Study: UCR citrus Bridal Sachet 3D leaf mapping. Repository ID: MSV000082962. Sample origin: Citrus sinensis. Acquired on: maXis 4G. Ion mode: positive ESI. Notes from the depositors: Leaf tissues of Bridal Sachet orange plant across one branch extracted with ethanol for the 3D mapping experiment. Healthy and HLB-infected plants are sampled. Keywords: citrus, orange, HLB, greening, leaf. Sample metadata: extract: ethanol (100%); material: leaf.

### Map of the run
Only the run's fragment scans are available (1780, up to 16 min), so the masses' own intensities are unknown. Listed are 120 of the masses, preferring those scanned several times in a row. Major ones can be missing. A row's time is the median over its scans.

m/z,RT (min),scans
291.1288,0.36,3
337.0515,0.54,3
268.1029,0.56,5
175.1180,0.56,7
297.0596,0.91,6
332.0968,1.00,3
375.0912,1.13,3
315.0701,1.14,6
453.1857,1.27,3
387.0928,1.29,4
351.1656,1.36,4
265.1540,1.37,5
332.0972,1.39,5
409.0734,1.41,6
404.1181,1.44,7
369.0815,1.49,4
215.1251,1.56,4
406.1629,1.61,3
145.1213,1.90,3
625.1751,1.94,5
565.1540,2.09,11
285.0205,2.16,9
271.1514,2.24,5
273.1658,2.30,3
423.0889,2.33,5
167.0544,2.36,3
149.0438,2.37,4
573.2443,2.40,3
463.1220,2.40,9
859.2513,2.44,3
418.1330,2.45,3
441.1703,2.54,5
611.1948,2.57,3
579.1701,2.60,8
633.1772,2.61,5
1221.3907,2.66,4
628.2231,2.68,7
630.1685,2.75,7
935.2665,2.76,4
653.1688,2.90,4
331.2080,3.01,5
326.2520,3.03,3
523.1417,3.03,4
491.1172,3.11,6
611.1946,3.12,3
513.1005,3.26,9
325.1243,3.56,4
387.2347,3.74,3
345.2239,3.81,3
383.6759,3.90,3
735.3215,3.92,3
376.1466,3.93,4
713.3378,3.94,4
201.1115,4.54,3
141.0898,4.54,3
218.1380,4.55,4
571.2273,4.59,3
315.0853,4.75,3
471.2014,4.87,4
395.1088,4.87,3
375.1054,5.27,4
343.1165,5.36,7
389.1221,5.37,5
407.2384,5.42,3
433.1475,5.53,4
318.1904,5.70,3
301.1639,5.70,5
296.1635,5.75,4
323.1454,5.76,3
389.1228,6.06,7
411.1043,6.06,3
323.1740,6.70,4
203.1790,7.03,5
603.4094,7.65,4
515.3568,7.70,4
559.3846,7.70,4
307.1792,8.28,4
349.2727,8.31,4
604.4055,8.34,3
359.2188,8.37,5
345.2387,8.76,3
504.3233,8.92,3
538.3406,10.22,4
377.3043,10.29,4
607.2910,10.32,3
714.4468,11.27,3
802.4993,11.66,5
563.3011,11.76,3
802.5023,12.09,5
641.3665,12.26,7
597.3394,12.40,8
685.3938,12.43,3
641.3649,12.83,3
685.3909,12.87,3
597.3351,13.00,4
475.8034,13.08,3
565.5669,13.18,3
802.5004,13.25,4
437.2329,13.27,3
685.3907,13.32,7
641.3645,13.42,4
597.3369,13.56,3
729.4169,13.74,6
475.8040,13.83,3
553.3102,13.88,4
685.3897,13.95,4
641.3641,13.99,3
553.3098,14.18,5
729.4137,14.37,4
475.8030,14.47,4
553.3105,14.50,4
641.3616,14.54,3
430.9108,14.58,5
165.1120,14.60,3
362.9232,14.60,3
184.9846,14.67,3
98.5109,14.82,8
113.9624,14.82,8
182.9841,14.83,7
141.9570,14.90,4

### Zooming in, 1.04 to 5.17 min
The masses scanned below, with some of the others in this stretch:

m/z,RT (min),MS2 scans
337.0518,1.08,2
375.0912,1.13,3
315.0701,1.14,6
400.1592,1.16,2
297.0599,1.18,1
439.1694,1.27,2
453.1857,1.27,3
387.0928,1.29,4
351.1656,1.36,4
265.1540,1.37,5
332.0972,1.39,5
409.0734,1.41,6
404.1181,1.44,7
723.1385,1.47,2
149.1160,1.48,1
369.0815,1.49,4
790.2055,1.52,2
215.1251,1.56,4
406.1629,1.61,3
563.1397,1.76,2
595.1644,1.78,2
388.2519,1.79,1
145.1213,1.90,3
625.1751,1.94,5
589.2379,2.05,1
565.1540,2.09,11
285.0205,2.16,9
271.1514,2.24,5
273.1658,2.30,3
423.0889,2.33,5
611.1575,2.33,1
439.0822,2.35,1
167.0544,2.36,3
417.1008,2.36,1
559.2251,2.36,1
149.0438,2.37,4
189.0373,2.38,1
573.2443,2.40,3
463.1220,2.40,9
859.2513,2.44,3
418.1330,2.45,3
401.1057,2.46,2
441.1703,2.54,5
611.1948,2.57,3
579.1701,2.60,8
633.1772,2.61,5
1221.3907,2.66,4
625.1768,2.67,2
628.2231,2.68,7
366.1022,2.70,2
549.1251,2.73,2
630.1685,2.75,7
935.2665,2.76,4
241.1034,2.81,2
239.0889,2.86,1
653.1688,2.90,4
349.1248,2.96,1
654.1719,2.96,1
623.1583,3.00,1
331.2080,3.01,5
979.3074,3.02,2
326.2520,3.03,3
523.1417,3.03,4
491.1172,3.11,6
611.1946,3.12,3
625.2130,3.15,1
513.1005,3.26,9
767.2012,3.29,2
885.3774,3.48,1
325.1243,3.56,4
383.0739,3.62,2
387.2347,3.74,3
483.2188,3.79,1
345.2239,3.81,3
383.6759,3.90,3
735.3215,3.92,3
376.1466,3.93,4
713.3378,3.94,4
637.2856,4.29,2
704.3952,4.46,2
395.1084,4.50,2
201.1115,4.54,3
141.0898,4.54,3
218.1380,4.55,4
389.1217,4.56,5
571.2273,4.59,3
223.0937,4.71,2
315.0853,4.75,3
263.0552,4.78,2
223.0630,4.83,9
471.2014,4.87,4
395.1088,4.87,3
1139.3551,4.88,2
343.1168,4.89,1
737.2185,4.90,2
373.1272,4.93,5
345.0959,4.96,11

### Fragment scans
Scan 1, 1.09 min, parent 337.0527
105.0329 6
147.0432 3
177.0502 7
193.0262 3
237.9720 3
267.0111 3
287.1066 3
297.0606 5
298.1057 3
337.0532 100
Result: Ion C13H14NaO9+, likely [M+Na]+ of C13H14O9; structure open. This ion alone may not settle the call.
Peaks: m/z 105.0329 C7H5O+; m/z 147.0432 C9H7O2+; m/z 177.0502 C8H10NaO3+; m/z 297.0606 C13H13O8+; m/z 337.0532 C13H14NaO9+ (precursor)

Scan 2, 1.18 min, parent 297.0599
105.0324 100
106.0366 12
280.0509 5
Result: Composition C13H13O8+; not identified further. This ion alone may not settle the call.
Peaks: m/z 105.0324 C7H5O+

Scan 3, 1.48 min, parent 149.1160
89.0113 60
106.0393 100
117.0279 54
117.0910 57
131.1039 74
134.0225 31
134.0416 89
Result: Composition C7H17O3+; not identified further. A better scan would help confirm this.

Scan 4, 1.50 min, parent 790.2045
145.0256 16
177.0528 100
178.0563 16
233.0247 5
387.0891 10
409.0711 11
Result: Ion C32H40NO22+, likely [2M+NH4]+ of C16H18O11; structure open. This ion alone may not settle the call.
Peaks: m/z 177.0528 C10H9O3+; m/z 387.0891 C16H19O11+

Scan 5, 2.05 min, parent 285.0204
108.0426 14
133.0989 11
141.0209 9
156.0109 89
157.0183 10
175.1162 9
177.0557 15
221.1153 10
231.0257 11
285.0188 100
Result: [M+H]+ of C10H9ClN4O2S; best candidate, uncertain: Sulfachloropyridazine, Nc1ccc(S(=O)(=O)Nc2ccc(Cl)nn2)cc1. Likely class: Benzene and substituted derivatives.
Ranked candidates for C10H9ClN4O2S [M+H]+: 0.57 Sulfachloropyridazine, Nc1ccc(S(=O)(=O)Nc2ccc(Cl)nn2)cc1; 0.27 Sulfaclozine, Nc1ccc(S(=O)(=O)Nc2cncc(Cl)n2)cc1; 0.16 not listed
Peaks: m/z 156.0109 C6H6NO2S+; m/z 157.0183 C4H5N4OS+; m/z 285.0188 C10H10ClN4O2S+ (precursor)

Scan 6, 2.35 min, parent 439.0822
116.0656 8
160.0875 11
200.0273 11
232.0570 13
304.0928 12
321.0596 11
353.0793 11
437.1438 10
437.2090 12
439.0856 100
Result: Composition C17H20NaO12+; not identified further. This ion alone may not settle the call.

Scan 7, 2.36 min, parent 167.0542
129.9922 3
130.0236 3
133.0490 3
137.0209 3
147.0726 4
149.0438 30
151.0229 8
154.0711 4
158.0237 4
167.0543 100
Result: Ion formula probably C5H11O6+. A better scan would help confirm this.
Peaks: m/z 149.0438 C5H9O5+; m/z 151.0229 C4H7O6+; m/z 167.0543 C5H11O6+ (precursor)

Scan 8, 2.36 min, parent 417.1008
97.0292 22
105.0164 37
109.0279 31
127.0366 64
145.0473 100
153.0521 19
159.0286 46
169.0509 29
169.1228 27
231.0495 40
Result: Ion formula probably C17H21O12+.

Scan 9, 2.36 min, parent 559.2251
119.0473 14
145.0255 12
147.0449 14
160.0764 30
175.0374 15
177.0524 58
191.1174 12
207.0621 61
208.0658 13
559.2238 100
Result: Ion C28H35N2O10+, likely [M+H]+ of C28H34N2O10; structure open. A better scan would help confirm this.
Ranked candidates for C28H34N2O10 [M+H]+: 0.12 CNCCc1c[nH]c2ccc(OC3OC(COC(=O)C=Cc4cc(OC)c(O)c(OC)c4)C(O)C(O)C3O)cc12 (in silico); 0.88 not listed
Peaks: m/z 119.0473 C8H7O+; m/z 147.0449 C9H7O2+; m/z 160.0764 C10H10NO+; m/z 175.0374 C10H7O3+; m/z 177.0524 C10H9O3+; m/z 191.1174 C11H15N2O+; m/z 207.0621 C6H11N2O6+

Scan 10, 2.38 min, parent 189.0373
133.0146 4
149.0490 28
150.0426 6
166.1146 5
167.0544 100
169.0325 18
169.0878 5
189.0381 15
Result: Reads as siloxane background ion.

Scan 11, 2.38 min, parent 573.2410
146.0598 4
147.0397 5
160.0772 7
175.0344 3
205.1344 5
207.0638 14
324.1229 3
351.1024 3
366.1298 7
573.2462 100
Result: Ion formula probably C29H37N2O10+. A better scan would help confirm this.
Peaks: m/z 146.0598 C9H8NO+; m/z 147.0397 C4H7N2O4+; m/z 175.0344 C5H7N2O5+; m/z 205.1344 C12H17N2O+; m/z 207.0638 C11H11O4+; m/z 324.1229 C19H18NO4+; m/z 351.1024 C12H19N2O10+; m/z 573.2462 C29H37N2O10+ (precursor)

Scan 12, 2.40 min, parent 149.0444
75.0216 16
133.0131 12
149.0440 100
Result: Composition C6H13S2+; not identified further. A better scan would help confirm this.

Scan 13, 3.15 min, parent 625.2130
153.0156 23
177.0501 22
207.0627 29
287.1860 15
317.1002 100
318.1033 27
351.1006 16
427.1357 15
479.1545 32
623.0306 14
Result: Composition C29H37O15+; not identified further. Likely class: Flavonoids.
Peaks: m/z 207.0627 C11H11O4+; m/z 287.1860 C15H27O5+; m/z 317.1002 C17H17O6+; m/z 427.1357 C23H23O8+; m/z 479.1545 C23H27O11+

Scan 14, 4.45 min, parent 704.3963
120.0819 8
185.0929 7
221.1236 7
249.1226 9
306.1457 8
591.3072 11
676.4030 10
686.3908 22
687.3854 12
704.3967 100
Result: Ion C34H54N7O9+, likely [M+H]+ of C34H53N7O9; structure open. Likely class: Carboxylic acids and derivatives. A better scan would help confirm this.
Peaks: m/z 120.0819 C8H10N+; m/z 185.0929 C8H13N2O3+; m/z 221.1236 C7H17N4O4+; m/z 249.1226 C13H17N2O3+; m/z 591.3072 C28H43N6O8+; m/z 676.4030 C33H54N7O8+; m/z 686.3908 C34H52N7O8+; m/z 704.3967 C34H54N7O9+ (precursor)

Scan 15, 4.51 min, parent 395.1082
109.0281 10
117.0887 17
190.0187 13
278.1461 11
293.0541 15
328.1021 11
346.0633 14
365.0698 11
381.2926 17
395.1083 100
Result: Ion formula probably C20H20NaO7+. A better scan would help confirm this.

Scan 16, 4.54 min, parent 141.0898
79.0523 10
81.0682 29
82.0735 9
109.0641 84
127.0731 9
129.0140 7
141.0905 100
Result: Ion formula probably C8H13O2+. A better scan would help confirm this.
Peaks: m/z 81.0682 C6H9+; m/z 109.0641 C7H9O+; m/z 141.0905 C8H13O2+ (precursor)

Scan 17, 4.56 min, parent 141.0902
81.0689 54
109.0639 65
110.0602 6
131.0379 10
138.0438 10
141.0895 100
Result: Ion C8H13O2+, likely [M+H]+ of C8H12O2; structure open.
Ranked candidates for C8H12O2 [M+H]+: 0.15 2-methoxy-3,6-dimethyl-4H-pyran, COC1=C(C)CC=C(C)O1; 0.09 methyl spiro[2.3]hexane-6-carboxylate, COC(=O)C1CCC12CC2; 0.05 7-methoxybicyclo[3.2.0]heptan-2-one, COC1CC2CCC(=O)C21; 0.71 not listed
Peaks: m/z 81.0689 C6H9+; m/z 109.0639 C7H9O+; m/z 141.0895 C8H13O2+ (precursor)

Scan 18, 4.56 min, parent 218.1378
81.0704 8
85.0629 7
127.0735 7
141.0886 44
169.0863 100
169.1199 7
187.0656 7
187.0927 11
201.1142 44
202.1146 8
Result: Ion C10H20NO4+, likely [M+NH4]+ of C10H16O4; structure open. A better scan would help confirm this.
Peaks: m/z 81.0704 C6H9+; m/z 85.0629 C5H9O+; m/z 127.0735 C7H11O2+; m/z 169.0863 C9H13O3+

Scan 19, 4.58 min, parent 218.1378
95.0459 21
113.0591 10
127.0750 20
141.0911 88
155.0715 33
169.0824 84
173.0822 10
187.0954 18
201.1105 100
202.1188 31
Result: Ion C10H20NO4+, likely [M+NH4]+ of C10H16O4; structure open.
Ranked candidates for C10H16O4 [M+NH4]+: 0.09 dimethyl cyclohexane-1,1-dicarboxylate, COC(=O)C1(C(=O)OC)CCCCC1; 0.04 dimethyl cyclohexanedicarboxylate, COC(=O)C1CCC(C(=O)OC)CC1; 0.87 not listed
Peaks: m/z 113.0591 C6H9O2+; m/z 127.0750 C7H11O2+; m/z 141.0911 C8H13O2+; m/z 187.0954 C9H15O4+; m/z 201.1105 C10H17O4+

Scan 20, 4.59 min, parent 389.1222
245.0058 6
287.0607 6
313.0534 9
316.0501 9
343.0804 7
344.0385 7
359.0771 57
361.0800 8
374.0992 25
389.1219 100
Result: Ion C20H21O8+, likely [M+H]+ of C20H20O8; structure open. Likely class: Flavonoids.
Peaks: m/z 343.0804 C18H15O7+; m/z 359.0771 C18H15O8+; m/z 389.1219 C20H21O8+ (precursor)

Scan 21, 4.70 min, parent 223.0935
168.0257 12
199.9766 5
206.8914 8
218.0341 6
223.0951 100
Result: Ion formula probably C10H16NaO4+.

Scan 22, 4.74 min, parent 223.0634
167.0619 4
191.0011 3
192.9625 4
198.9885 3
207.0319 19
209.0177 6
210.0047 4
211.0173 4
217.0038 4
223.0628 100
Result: Reads as siloxane background ion. A better scan would help confirm this.

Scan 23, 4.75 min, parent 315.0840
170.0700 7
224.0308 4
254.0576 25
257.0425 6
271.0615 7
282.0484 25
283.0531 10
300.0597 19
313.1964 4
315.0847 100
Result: Ion C17H15O6+, likely [M+H]+ of C17H14O6; structure open.

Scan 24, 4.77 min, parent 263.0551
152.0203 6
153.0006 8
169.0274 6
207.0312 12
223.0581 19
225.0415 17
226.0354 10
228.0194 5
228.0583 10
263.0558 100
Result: Reads as siloxane background ion. A better scan would help confirm this.

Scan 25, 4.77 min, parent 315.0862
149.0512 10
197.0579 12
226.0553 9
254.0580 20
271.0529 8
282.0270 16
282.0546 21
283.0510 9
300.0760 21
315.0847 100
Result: Composition C17H15O6+; not identified further. A better scan would help confirm this.

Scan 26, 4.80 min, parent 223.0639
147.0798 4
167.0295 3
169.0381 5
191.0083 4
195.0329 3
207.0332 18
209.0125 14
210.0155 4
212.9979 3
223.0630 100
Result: Reads as siloxane background ion. A better scan would help confirm this.

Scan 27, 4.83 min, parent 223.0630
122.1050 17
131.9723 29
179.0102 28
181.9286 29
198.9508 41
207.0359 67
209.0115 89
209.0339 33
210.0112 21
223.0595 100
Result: Reads as siloxane background ion. A better scan would help confirm this.

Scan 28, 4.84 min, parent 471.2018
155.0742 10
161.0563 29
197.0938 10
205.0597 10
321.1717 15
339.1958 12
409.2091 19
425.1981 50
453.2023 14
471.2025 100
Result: Composition C26H31O8+; not identified further. A better scan would help confirm this.

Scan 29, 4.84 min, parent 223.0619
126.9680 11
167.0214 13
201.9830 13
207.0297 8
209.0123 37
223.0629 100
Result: Reads as siloxane background ion. A better scan would help confirm this.

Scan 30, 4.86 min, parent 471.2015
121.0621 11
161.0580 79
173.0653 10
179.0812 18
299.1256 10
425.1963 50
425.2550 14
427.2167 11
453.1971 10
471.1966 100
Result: [M+H]+ of C26H30O8; best candidate, uncertain: Limonin, CC1(C)OC2CC(=O)OCC23C1CC(=O)C1(C)C3CCC2(C)C(c3ccoc3)OC(=O)C3OC321.
Ranked candidates for C26H30O8 [M+H]+: 0.57 Limonin, CC1(C)OC2CC(=O)OCC23C1CC(=O)C1(C)C3CCC2(C)C(c3ccoc3)OC(=O)C3OC321; 0.06 CC1(C)OC2CC(=O)OCC23C1CC(=O)C1(C)C3CCC2(C)C(c3ccco3)OC(=O)C3OC321; 0.05 CC(C)(O)C1CC(=O)C2(C)C3C(CC4(C)C(c5ccoc5)OC(=O)C5OC542)OC(=O)C=CC13C; 0.04 CC1(O)CC2CC(=O)OCC23C1CC(=O)C1(C)C3CCC2(C)C(c3ccoc3)OC(=O)C3OC321; 0.04 CC1(C)OC2CCC(=O)OC23C1CC(=O)C1(C)C3CCC2(C)C(c3ccoc3)OC(=O)C3OC321; 0.24 not listed
Peaks: m/z 161.0580 C10H9O2+; m/z 299.1256 C18H19O4+; m/z 425.1963 C25H29O6+; m/z 471.1966 C26H31O8+ (precursor)

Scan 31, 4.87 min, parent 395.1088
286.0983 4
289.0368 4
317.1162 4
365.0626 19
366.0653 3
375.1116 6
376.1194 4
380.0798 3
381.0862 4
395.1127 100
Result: Composition C20H20NaO7+; not identified further. A better scan would help confirm this.

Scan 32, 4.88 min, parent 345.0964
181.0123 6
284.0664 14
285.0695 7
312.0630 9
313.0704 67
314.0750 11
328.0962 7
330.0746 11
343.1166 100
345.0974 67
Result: Composition C18H17O7+; not identified further. A better scan would help confirm this.

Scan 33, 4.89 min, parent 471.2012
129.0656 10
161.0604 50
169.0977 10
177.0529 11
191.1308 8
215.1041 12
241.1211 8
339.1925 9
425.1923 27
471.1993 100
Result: [M+H]+ of C26H30O8; best candidate, uncertain: Limonin, CC1(C)OC2CC(=O)OCC23C1CC(=O)C1(C)C3CCC2(C)C(c3ccoc3)OC(=O)C3OC321.
Ranked candidates for C26H30O8 [M+H]+: 0.57 Limonin, CC1(C)OC2CC(=O)OCC23C1CC(=O)C1(C)C3CCC2(C)C(c3ccoc3)OC(=O)C3OC321; 0.05 CC1(C)OC2CC(=O)OCC23C1CC(=O)C1(C)C3CCC2(C)C(c3ccco3)OC(=O)C3OC321; 0.38 not listed
Peaks: m/z 161.0604 C10H9O2+; m/z 177.0529 C10H9O3+; m/z 215.1041 C14H15O2+; m/z 241.1211 C16H17O2+; m/z 339.1925 C22H27O3+; m/z 425.1923 C25H29O6+; m/z 471.1993 C26H31O8+ (precursor)

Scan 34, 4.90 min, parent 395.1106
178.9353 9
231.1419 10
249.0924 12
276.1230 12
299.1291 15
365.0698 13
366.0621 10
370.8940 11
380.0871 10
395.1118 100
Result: Composition C20H20NaO7+; not identified further. A better scan would help confirm this.

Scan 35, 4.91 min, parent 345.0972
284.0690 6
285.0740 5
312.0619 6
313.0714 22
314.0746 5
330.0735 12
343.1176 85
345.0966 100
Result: Composition C18H17O7+; not identified further.

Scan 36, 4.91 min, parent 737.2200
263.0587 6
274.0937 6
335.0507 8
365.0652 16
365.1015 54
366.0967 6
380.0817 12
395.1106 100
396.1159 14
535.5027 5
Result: Ion formula probably C32H42NaO18+. A better scan would help confirm this.
Peaks: m/z 263.0587 C6H15O11+

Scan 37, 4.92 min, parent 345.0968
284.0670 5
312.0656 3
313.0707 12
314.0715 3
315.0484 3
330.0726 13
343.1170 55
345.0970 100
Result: Composition C18H17O7+; not identified further. A better scan would help confirm this.

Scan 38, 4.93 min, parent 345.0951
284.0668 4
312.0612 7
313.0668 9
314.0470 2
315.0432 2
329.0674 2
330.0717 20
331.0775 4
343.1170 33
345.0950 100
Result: Composition C18H17O7+; not identified further. Likely class: Flavonoids.
Peaks: m/z 313.0668 C17H13O6+; m/z 329.0674 C17H13O7+; m/z 345.0950 C18H17O7+ (precursor)

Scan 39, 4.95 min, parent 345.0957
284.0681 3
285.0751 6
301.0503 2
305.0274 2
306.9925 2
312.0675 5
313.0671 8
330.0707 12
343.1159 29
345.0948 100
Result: Composition C18H17O7+; not identified further. A better scan would help confirm this.

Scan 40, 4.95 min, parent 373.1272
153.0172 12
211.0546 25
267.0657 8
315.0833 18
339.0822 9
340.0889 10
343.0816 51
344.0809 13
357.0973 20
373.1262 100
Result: Ion C20H21O7+, likely [M+H]+ of C20H20O7; structure open.
Peaks: m/z 153.0172 C7H5O4+; m/z 267.0657 C16H11O4+; m/z 315.0833 C17H15O6+; m/z 339.0822 C19H15O6+; m/z 343.0816 C18H15O7+; m/z 357.0973 C19H17O7+; m/z 373.1262 C20H21O7+ (precursor)

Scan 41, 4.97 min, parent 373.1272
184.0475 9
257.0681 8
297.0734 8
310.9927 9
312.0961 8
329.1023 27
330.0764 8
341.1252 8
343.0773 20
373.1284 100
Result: Ion formula probably C20H21O7+.

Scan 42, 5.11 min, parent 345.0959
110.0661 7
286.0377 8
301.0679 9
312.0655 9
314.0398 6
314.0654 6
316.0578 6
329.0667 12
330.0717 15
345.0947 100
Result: Ion C18H17O7+, likely [M+H]+ of C18H16O7; structure open.

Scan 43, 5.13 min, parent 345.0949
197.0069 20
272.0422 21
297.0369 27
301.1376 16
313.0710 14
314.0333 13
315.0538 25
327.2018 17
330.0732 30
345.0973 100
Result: Ion formula probably C18H17O7+.

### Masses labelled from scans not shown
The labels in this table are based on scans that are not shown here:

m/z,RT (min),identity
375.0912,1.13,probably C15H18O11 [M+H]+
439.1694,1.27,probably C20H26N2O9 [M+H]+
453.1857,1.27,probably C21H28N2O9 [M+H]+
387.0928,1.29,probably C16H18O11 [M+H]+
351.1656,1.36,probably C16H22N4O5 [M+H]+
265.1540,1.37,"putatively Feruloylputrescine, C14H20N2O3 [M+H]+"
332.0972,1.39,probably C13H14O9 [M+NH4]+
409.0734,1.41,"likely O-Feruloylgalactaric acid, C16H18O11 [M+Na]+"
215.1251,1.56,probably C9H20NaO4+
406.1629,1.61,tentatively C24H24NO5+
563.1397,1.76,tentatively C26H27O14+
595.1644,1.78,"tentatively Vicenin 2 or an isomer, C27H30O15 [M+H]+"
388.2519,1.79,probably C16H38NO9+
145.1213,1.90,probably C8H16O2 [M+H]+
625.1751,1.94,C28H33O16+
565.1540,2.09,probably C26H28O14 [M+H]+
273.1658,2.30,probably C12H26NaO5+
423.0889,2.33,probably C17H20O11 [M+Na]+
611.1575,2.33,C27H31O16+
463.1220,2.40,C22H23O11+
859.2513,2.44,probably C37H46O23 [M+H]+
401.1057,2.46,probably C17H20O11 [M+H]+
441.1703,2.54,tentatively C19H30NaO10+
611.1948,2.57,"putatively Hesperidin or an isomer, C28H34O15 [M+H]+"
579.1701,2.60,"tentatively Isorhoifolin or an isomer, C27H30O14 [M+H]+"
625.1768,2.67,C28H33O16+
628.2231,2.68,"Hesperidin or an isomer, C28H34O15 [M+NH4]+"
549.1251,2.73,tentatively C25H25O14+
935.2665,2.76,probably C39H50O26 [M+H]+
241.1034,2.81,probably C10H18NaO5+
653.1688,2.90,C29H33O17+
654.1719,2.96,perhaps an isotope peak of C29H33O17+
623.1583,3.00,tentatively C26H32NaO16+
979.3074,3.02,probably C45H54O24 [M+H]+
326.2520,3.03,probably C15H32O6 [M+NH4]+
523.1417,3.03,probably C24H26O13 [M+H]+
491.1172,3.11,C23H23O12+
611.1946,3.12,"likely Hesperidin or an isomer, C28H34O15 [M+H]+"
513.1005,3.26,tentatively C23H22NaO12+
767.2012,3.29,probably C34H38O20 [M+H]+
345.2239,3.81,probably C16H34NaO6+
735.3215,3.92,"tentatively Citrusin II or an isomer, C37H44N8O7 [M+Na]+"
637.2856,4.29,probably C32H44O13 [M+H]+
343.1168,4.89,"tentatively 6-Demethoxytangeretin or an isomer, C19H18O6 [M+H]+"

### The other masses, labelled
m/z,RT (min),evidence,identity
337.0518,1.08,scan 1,probably C13H14O9 [M+Na]+
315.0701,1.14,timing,probably [M+H]+ of the molecule that gives 337.0518 (C13H14O9)
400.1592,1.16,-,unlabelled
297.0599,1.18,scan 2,probably C13H13O8+
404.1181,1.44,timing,probably [M+NH4]+ of the molecule that gives 409.0734 (likely O-Feruloylgalactaric acid)
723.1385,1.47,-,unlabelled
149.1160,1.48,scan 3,probably C7H17O3+
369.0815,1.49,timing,probably [M+H-H2O]+ of the molecule that gives 790.2055 (C16H18O11)
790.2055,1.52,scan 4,probably C16H18O11 [2M+NH4]+
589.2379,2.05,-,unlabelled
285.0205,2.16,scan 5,"tentatively Sulfachloropyridazine, C10H9ClN4O2S [M+H]+, often an added standard"
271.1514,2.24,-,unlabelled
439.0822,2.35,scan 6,probably C17H20NaO12+
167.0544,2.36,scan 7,tentatively C5H11O6+
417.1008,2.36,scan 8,tentatively C17H21O12+
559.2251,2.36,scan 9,probably C28H34N2O10 [M+H]+
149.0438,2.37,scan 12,probably C6H13S2+
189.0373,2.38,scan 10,probably a siloxane background ion
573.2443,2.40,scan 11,tentatively C29H37N2O10+
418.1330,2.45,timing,probably [M+NH4]+ of the molecule that gives 401.1057 (C17H20O11)
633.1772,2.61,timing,probably [M+Na]+ of the molecule that gives 611.1948 (putatively Hesperidin or an isomer)
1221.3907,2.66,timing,probably [2M+H]+ of the molecule that gives 628.2231 (Hesperidin or an isomer)
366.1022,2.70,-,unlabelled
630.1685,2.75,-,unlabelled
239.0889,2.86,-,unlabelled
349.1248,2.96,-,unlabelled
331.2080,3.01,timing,probably [M+Na]+ of the molecule that gives 326.2520 (C15H32O6)
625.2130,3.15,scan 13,C29H37O15+
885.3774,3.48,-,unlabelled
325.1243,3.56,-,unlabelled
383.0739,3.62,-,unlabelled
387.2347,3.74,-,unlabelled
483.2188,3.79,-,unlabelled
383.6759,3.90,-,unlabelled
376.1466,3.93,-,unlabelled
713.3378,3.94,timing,probably [M+H]+ of the molecule that gives 735.3215 (tentatively Citrusin II or an isomer)
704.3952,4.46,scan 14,probably C34H53N7O9 [M+H]+
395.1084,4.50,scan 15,tentatively C20H20NaO7+
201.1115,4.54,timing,probably [M+H]+ of the molecule that gives 218.1380 (C10H16O4)
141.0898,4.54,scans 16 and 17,probably C8H12O2 [M+H]+
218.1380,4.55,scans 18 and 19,probably C10H16O4 [M+NH4]+
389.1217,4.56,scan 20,probably C20H20O8 [M+H]+
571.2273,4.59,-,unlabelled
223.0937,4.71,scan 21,tentatively C10H16NaO4+
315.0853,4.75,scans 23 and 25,probably C17H14O6 [M+H]+
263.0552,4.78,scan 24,probably a siloxane background ion
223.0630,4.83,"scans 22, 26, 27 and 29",probably a siloxane background ion
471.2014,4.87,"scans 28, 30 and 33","tentatively Limonin, C26H30O8 [M+H]+"
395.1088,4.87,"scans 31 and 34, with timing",probably [M+Na]+ of the molecule that gives 373.1272 (C20H20O7)
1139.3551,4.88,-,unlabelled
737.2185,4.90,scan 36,tentatively C32H42NaO18+
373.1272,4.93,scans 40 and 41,probably C20H20O7 [M+H]+
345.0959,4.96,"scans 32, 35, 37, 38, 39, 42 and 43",probably C18H16O7 [M+H]+

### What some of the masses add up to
- At 1.08 min, 2 masses probably come from one molecule, C13H14O9: 337.0518 [M+Na]+ and 315.0701 [M+H]+.
- At 1.41 min, 2 masses probably come from one molecule, likely O-Feruloylgalactaric acid (C16H18O11): 409.0734 [M+Na]+ and 404.1181 [M+NH4]+.
- At 1.52 min, 2 masses probably come from one molecule, C16H18O11: 790.2055 [2M+NH4]+ and 369.0815 [M+H-H2O]+.
- At 2.46 min, 2 masses probably come from one molecule, C17H20O11: 401.1057 [M+H]+ and 418.1330 [M+NH4]+.
- At 2.57 min, 2 masses probably come from one molecule, putatively Hesperidin or an isomer (C28H34O15): 611.1948 [M+H]+ and 633.1772 [M+Na]+.
- At 2.68 min, 2 masses probably come from one molecule, Hesperidin or an isomer (C28H34O15): 628.2231 [M+NH4]+ and 1221.3907 [2M+H]+.
- At 3.03 min, 2 masses probably come from one molecule, C15H32O6: 326.2520 [M+NH4]+ and 331.2080 [M+Na]+.
- At 3.92 min, 2 masses probably come from one molecule, tentatively Citrusin II or an isomer (C37H44N8O7): 735.3215 [M+Na]+ and 713.3378 [M+H]+.
- At 4.55 min, 2 masses probably come from one molecule, C10H16O4: 218.1380 [M+NH4]+ and 201.1115 [M+H]+.
- At 4.93 min, 2 masses probably come from one molecule, C20H20O7: 373.1272 [M+H]+ and 395.1088 [M+Na]+.